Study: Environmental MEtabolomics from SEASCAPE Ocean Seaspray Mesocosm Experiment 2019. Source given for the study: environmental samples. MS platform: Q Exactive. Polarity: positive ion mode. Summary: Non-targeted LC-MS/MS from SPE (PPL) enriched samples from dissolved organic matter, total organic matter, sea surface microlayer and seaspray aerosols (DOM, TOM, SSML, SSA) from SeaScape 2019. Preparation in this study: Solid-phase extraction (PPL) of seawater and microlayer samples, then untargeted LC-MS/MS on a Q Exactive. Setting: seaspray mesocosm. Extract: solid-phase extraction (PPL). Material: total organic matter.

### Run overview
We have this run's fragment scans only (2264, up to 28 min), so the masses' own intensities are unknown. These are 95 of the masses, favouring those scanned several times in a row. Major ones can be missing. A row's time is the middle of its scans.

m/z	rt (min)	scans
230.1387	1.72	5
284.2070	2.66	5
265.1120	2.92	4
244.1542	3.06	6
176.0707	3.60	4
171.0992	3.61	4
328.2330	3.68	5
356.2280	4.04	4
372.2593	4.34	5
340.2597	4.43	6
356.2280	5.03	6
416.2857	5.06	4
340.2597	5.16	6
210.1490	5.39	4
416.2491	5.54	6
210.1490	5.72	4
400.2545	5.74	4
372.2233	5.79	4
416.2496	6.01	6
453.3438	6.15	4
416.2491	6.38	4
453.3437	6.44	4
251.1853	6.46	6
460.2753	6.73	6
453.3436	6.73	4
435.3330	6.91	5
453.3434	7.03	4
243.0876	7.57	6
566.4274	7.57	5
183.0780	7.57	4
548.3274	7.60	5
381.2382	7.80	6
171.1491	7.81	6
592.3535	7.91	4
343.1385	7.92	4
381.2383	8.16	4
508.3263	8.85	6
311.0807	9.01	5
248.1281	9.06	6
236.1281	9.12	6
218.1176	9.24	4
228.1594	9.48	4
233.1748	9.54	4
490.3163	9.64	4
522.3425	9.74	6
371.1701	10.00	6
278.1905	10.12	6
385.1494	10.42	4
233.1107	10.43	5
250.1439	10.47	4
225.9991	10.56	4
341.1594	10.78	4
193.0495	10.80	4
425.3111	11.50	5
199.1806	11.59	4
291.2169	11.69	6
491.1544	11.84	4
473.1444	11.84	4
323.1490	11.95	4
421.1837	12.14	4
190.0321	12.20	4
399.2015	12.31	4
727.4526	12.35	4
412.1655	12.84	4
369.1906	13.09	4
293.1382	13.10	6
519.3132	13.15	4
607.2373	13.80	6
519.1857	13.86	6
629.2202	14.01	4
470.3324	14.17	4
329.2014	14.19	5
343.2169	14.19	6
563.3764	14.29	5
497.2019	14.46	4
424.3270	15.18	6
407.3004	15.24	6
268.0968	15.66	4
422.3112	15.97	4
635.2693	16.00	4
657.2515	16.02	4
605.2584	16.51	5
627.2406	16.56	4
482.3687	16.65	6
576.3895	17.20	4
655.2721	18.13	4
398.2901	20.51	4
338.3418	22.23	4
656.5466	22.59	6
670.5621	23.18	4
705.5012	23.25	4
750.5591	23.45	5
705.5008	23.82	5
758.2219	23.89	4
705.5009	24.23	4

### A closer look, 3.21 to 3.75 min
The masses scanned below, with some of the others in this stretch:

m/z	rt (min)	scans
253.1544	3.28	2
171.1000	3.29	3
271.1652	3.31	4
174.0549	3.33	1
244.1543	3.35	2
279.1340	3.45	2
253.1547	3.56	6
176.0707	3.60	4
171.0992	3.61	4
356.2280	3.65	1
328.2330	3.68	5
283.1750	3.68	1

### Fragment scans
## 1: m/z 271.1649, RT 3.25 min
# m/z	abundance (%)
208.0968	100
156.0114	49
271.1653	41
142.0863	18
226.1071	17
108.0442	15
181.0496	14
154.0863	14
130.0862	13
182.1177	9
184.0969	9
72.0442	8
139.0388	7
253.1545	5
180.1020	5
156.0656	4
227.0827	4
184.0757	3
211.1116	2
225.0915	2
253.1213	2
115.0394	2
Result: Ion formula C13H23N2O4+; adduct and structure open. A better scan would help confirm this. Confidence 0.91.
Annotated peaks:
  271.1653 = precursor
  253.1545 = C13H21N2O3+ (loss of H2O)
  226.1071 = C11H16NO4+ (loss of C2H7N)
  208.0968 = C11H14NO3+
  184.0969 = C9H14NO3+ (loss of C4H9NO)
  182.1177 = C10H16NO2+ (loss of C3H7NO2)
  180.1020 = C10H14NO2+ (loss of C3H9NO2)
  156.0656 = C7H10NO3+ (loss of C6H13NO)
  154.0863 = C8H12NO2+ (loss of C5H11NO2)
  142.0863 = C7H12NO2+ (loss of C6H11NO2)
  139.0388 = C7H7O3+ (loss of C6H16N2O)
  130.0862 = C6H12NO2+ (loss of C7H11NO2)
  108.0442 = C6H6NO+ (loss of C7H17NO3)
  72.0442 = C3H6NO+ (loss of C10H17NO3)
Ranked candidates for C13H22N2O4 [M+H]+:
  2,4-diacetyl-N,N'-diethylpentanediamide, CCNC(=O)C(CC(C(C)=O)C(=O)NCC)C(C)=O, p=0.05
  CN(C)C(=O)CC(=O)CCCC(=O)CC(=O)N(C)C (in silico), p=0.05
  none of these, p=0.90

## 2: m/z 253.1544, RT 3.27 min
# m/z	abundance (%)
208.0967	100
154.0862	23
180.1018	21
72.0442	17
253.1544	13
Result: Likely formula C13H20N2O3 ([M+H]+, ion C13H21N2O3+). Confidence 0.76.
Annotated peaks:
  253.1544 = precursor
  208.0967 = C11H14NO3+ (loss of C2H7N)
  180.1018 = C10H14NO2+ (loss of C3H7NO)
  154.0862 = C8H12NO2+ (loss of C5H9NO)
  72.0442 = C3H6NO+ (loss of C10H15NO2)
Ranked candidates for C13H20N2O3 [M+H]+:
  COc1ccc(OC(=O)N(C)C)c(CN(C)C)c1, p=0.06
  COc1ccc(CN(C)C)c(OC(=O)N(C)C)c1, p=0.04
  none of these, p=0.90

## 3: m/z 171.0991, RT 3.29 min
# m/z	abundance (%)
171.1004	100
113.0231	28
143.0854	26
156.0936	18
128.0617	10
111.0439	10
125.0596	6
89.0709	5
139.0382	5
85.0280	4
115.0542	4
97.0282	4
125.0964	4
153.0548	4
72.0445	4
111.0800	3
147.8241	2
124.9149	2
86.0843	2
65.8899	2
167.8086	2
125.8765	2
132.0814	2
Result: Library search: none. No confident formula. Low-mass fragments fit 125.0596 C7H9O2+, 111.0439 C6H7O2+, 97.0282 C5H5O2+.

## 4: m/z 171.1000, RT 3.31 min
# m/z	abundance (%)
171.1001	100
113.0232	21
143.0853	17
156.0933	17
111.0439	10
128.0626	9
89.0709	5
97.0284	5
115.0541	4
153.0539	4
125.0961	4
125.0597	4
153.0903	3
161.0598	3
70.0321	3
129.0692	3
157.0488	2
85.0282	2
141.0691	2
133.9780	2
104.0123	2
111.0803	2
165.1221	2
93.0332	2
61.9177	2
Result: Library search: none. No confident formula. Precursor loses H2O to 153.0903. Low-mass fragments fit 125.0961 C8H13O+, 125.0597 C7H9O2+, 113.0232 C5H5O3+, 111.0803 C7H11O+, 111.0439 C6H7O2+, 97.0284 C5H5O2+, 85.0282 C4H5O2+.

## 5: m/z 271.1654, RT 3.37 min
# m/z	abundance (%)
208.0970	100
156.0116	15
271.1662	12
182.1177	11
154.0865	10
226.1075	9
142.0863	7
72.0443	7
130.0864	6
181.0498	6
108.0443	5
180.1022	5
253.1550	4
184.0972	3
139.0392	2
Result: Ion formula probably C13H23N2O4+. A better scan would help confirm this. Confidence 0.82.
Annotated peaks:
  271.1662 = precursor
  253.1550 = C13H21N2O3+ (loss of H2O)
  226.1075 = C11H16NO4+ (loss of C2H7N)
  208.0970 = C11H14NO3+
  182.1177 = C10H16NO2+ (loss of C3H7NO2)
  180.1022 = C10H14NO2+ (loss of C3H9NO2)
  154.0865 = C8H12NO2+ (loss of C5H11NO2)
  142.0863 = C7H12NO2+ (loss of C6H11NO2)
  130.0864 = C6H12NO2+ (loss of C7H11NO2)
  108.0443 = C6H6NO+ (loss of C7H17NO3)
  72.0443 = C3H6NO+ (loss of C10H17NO3)

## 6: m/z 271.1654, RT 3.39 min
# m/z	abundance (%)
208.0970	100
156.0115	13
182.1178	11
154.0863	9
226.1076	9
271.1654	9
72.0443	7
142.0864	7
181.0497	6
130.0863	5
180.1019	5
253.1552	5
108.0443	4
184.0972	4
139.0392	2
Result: Ion formula probably C13H23N2O4+. A better scan would help confirm this. Confidence 0.82.
Annotated peaks:
  271.1654 = precursor
  253.1552 = C13H21N2O3+ (loss of H2O)
  226.1076 = C11H16NO4+ (loss of C2H7N)
  208.0970 = C11H14NO3+
  182.1178 = C10H16NO2+ (loss of C3H7NO2)
  180.1019 = C10H14NO2+ (loss of C3H9NO2)
  154.0863 = C8H12NO2+ (loss of C5H11NO2)
  142.0864 = C7H12NO2+ (loss of C6H11NO2)
  130.0863 = C6H12NO2+ (loss of C7H11NO2)
  108.0443 = C6H6NO+ (loss of C7H17NO3)
  72.0443 = C3H6NO+ (loss of C10H17NO3)

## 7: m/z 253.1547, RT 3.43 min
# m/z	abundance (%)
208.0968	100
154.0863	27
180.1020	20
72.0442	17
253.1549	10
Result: Likely formula C13H20N2O3 ([M+H]+, ion C13H21N2O3+). Confidence 0.76.
Annotated peaks:
  253.1549 = precursor
  208.0968 = C11H14NO3+ (loss of C2H7N)
  180.1020 = C10H14NO2+ (loss of C3H7NO)
  154.0863 = C8H12NO2+ (loss of C5H9NO)
  72.0442 = C3H6NO+ (loss of C10H15NO2)
Ranked candidates for C13H20N2O3 [M+H]+:
  COc1ccc(OC(=O)N(C)C)c(CN(C)C)c1, p=0.06
  COc1ccc(CN(C)C)c(OC(=O)N(C)C)c1, p=0.04
  none of these, p=0.90

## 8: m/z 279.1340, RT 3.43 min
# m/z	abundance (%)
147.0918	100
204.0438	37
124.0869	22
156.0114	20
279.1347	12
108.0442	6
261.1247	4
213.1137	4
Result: [M+H]+ of C14H18N2O4, probably alpha-ribazole, Cc1cc2ncn(C3OC(CO)C(O)C3O)c2cc1C. Confidence 0.75. Class: Nucleoside and nucleotide analogues.
Annotated peaks:
  279.1347 = precursor
  147.0918 = C9H11N2+ from *n1cnc2cc(C)c(C)cc21
  108.0442 = C6H6NO+ (loss of C8H13NO3)
Ranked candidates for C14H18N2O4 [M+H]+:
  alpha-ribazole, Cc1cc2ncn(C3OC(CO)C(O)C3O)c2cc1C, p=0.75
  none of these, p=0.25

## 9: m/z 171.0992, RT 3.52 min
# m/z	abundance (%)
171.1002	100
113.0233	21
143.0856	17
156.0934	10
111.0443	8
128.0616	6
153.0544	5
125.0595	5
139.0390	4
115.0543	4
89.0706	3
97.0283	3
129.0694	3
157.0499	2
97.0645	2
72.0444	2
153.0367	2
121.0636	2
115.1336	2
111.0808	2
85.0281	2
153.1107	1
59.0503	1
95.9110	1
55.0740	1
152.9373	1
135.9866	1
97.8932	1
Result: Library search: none. No confident formula. Low-mass fragments fit 125.0595 C7H9O2+, 111.0443 C6H7O2+, 97.0645 C6H9O+, 97.0283 C5H5O2+.

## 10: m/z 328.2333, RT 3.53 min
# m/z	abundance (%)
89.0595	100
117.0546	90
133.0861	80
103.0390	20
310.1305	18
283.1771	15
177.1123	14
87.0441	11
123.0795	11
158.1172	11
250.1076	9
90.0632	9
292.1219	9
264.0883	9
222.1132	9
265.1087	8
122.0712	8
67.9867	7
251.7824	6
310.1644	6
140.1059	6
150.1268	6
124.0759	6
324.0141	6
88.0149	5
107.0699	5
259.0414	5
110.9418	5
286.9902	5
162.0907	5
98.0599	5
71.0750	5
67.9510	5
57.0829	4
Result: Likely formula C14H30O7 ([M+NH4]+, ion C14H34NO7+). Confidence 0.83. Class: Organooxygen compounds. A better scan would help confirm this.
Annotated peaks:
  177.1123 = C8H17O4+
  162.0907 = C10H12NO+
  158.1172 = C8H16NO2+
  150.1268 = C10H16N+
  133.0861 = C6H13O3+
  123.0795 = C8H11O+
  117.0546 = C5H9O3+
  107.0699 = C4H11O3+
  103.0390 = C4H7O3+
  89.0595 = C4H9O2+
  87.0441 = C4H7O2+
Ranked candidates for C14H30O7 [M+NH4]+:
  CCOCCOCCOCCOCCOCCOCCO, p=0.31
  CCC(O)COCCOCCOCCOCCOCCO, p=0.03
  none of these, p=0.66

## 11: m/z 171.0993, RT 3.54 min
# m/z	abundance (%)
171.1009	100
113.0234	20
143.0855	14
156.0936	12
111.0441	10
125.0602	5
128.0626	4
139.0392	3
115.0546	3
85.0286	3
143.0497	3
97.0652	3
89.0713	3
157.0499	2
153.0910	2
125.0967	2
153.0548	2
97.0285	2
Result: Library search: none. No confident formula. Low-mass fragments fit 111.0441 C6H7O2+, 97.0652 C6H9O+, 97.0285 C5H5O2+.

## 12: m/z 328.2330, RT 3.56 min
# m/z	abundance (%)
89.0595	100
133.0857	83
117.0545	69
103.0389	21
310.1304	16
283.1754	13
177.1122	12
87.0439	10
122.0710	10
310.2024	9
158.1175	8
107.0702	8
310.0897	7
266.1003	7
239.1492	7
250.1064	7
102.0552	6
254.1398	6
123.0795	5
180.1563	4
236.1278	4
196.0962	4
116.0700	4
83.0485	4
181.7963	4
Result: Likely formula C14H30O7 ([M+NH4]+, ion C14H34NO7+). Confidence 0.86. Class: Organooxygen compounds.
Annotated peaks:
  283.1754 = C12H27O7+ (loss of C2H7N)
  239.1492 = C10H23O6+ (loss of C4H11NO)
  177.1122 = C8H17O4+
  158.1175 = C8H16NO2+
  133.0857 = C6H13O3+
  123.0795 = C8H11O+
  117.0545 = C5H9O3+
  107.0702 = C4H11O3+
  103.0389 = C4H7O3+
  89.0595 = C4H9O2+
  87.0439 = C4H7O2+
  83.0485 = C5H7O+
Ranked candidates for C14H30O7 [M+NH4]+:
  CCOCCOCCOCCOCCOCCOCCO, p=0.48
  CCC(O)COCCOCCOCCOCCOCCO, p=0.03
  none of these, p=0.49

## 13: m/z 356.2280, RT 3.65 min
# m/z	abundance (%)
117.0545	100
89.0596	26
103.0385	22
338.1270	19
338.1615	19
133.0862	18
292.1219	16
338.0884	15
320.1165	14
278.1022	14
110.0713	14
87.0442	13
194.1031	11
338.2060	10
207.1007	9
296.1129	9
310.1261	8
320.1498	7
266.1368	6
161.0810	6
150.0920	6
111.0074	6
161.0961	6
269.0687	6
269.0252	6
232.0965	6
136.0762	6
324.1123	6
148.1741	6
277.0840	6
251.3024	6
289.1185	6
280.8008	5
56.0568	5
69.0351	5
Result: Likely formula C15H30O8 ([M+NH4]+, ion C15H34NO8+). A better scan would help confirm this. Confidence 0.88.
Annotated peaks:
  194.1031 = C7H16NO5+ (loss of C8H18O3)
  161.0961 = C11H13O+
  161.0810 = C7H13O4+
  150.0920 = C9H12NO+
  133.0862 = C6H13O3+
  117.0545 = C5H9O3+
  111.0074 = C5H3O3+
  103.0385 = C4H7O3+
  89.0596 = C4H9O2+
  87.0442 = C4H7O2+
Ranked candidates for C15H30O8 [M+NH4]+:
  CCOCCOCCOCCOCCOCCOCC(=O)OC, p=0.36
  CCOC(=O)CCOCCOCCOCCOCCOCCO, p=0.03
  none of these, p=0.61

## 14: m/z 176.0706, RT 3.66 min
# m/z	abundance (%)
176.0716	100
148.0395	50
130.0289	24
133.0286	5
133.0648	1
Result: Tentatively 2-ethylisoindole-1,3-dione, CCN1C(=O)c2ccccc2C1=O (C10H9NO2, [M+H]+). Confidence 0.57.
Annotated peaks:
  176.0716 = precursor
  148.0395 = C8H6NO2+ (loss of C2H4)
  133.0286 = C8H5O2+ (loss of C2H5N)
Ranked candidates for C10H9NO2 [M+H]+:
  2-ethylisoindole-1,3-dione, CCN1C(=O)c2ccccc2C1=O, p=0.57
  none of these, p=0.43

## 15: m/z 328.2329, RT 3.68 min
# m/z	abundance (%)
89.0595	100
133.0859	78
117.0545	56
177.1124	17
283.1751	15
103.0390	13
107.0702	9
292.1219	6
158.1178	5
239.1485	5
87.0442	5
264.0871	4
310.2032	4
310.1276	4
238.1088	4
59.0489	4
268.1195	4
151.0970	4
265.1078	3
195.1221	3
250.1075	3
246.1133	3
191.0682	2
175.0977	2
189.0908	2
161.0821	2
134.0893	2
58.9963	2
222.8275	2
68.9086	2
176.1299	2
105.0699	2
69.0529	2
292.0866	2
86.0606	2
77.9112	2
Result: Likely formula C14H30O7 ([M+NH4]+, ion C14H34NO7+). Confidence 0.90. Class: Organooxygen compounds.
Annotated peaks:
  283.1751 = C12H27O7+ (loss of C2H7N)
  239.1485 = C10H23O6+ (loss of C4H11NO)
  177.1124 = C8H17O4+
  158.1178 = C8H16NO2+
  133.0859 = C6H13O3+
  117.0545 = C5H9O3+
  107.0702 = C4H11O3+
  103.0390 = C4H7O3+
  89.0595 = C4H9O2+
  87.0442 = C4H7O2+
Ranked candidates for C14H30O7 [M+NH4]+:
  CCOCCOCCOCCOCCOCCOCCO, p=0.48
  CCC(O)COCCOCCOCCOCCOCCO, p=0.03
  none of these, p=0.49

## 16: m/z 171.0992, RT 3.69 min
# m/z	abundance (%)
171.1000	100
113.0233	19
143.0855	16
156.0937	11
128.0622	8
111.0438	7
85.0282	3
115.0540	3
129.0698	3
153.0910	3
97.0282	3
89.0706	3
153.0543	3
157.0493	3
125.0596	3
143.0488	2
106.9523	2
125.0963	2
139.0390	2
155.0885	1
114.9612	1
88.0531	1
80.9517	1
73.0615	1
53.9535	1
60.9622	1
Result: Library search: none. No confident formula. Low-mass fragments fit 125.0596 C7H9O2+, 111.0438 C6H7O2+, 97.0282 C5H5O2+.

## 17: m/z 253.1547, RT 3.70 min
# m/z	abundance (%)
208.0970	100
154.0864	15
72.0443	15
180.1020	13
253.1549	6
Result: Likely formula C13H20N2O3 ([M+H]+, ion C13H21N2O3+). Confidence 0.76.
Annotated peaks:
  253.1549 = precursor
  208.0970 = C11H14NO3+ (loss of C2H7N)
  180.1020 = C10H14NO2+ (loss of C3H7NO)
  154.0864 = C8H12NO2+ (loss of C5H9NO)
  72.0443 = C3H6NO+ (loss of C10H15NO2)
Ranked candidates for C13H20N2O3 [M+H]+:
  COc1ccc(OC(=O)N(C)C)c(CN(C)C)c1, p=0.06
  COc1ccc(CN(C)C)c(OC(=O)N(C)C)c1, p=0.04
  none of these, p=0.90

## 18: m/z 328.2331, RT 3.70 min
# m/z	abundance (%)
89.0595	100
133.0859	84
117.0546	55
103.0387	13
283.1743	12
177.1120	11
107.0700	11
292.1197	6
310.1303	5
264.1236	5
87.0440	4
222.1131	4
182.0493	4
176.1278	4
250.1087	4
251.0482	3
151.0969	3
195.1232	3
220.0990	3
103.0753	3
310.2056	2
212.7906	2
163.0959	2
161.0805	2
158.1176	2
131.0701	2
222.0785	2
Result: Likely formula C14H30O7 ([M+NH4]+, ion C14H34NO7+). Confidence 0.89. Class: Organooxygen compounds.
Annotated peaks:
  283.1743 = C12H27O7+ (loss of C2H7N)
  177.1120 = C8H17O4+
  133.0859 = C6H13O3+
  117.0546 = C5H9O3+
  107.0700 = C4H11O3+
  103.0387 = C4H7O3+
  89.0595 = C4H9O2+
  87.0440 = C4H7O2+
Ranked candidates for C14H30O7 [M+NH4]+:
  CCOCCOCCOCCOCCOCCOCCO, p=0.48
  CCC(O)COCCOCCOCCOCCOCCO, p=0.03
  none of these, p=0.49

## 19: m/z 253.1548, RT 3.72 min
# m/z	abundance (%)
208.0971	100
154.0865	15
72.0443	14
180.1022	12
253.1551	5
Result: Likely formula C13H20N2O3 ([M+H]+, ion C13H21N2O3+). Confidence 0.76.
Annotated peaks:
  253.1551 = precursor
  208.0971 = C11H14NO3+ (loss of C2H7N)
  180.1022 = C10H14NO2+ (loss of C3H7NO)
  154.0865 = C8H12NO2+ (loss of C5H9NO)
  72.0443 = C3H6NO+ (loss of C10H15NO2)
Ranked candidates for C13H20N2O3 [M+H]+:
  COc1ccc(OC(=O)N(C)C)c(CN(C)C)c1, p=0.06
  COc1ccc(CN(C)C)c(OC(=O)N(C)C)c1, p=0.04
  none of these, p=0.90

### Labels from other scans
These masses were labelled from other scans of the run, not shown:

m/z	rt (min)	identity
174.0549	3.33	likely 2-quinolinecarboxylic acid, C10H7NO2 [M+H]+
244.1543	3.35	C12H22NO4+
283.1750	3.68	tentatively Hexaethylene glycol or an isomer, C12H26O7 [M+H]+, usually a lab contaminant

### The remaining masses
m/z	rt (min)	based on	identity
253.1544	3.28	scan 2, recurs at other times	probably C13H20N2O3 [M+H]+ (perhaps background, or a peak's tail)
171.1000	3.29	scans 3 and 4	no label
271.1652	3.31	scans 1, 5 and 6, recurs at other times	probably C13H23N2O4+ (perhaps background, or a peak's tail)
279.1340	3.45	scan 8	likely alpha-ribazole, C14H18N2O4 [M+H]+
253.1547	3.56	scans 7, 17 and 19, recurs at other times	probably C13H20N2O3 [M+H]+ (perhaps background, or a peak's tail)
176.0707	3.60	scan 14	tentatively 2-ethylisoindole-1,3-dione, C10H9NO2 [M+H]+
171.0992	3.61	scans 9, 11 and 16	no label
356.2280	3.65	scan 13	probably C15H30O8 [M+NH4]+, in a PEG-type series, so probably a contaminant
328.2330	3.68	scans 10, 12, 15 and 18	probably C14H30O7 [M+NH4]+, in a PEG-type series, so probably a contaminant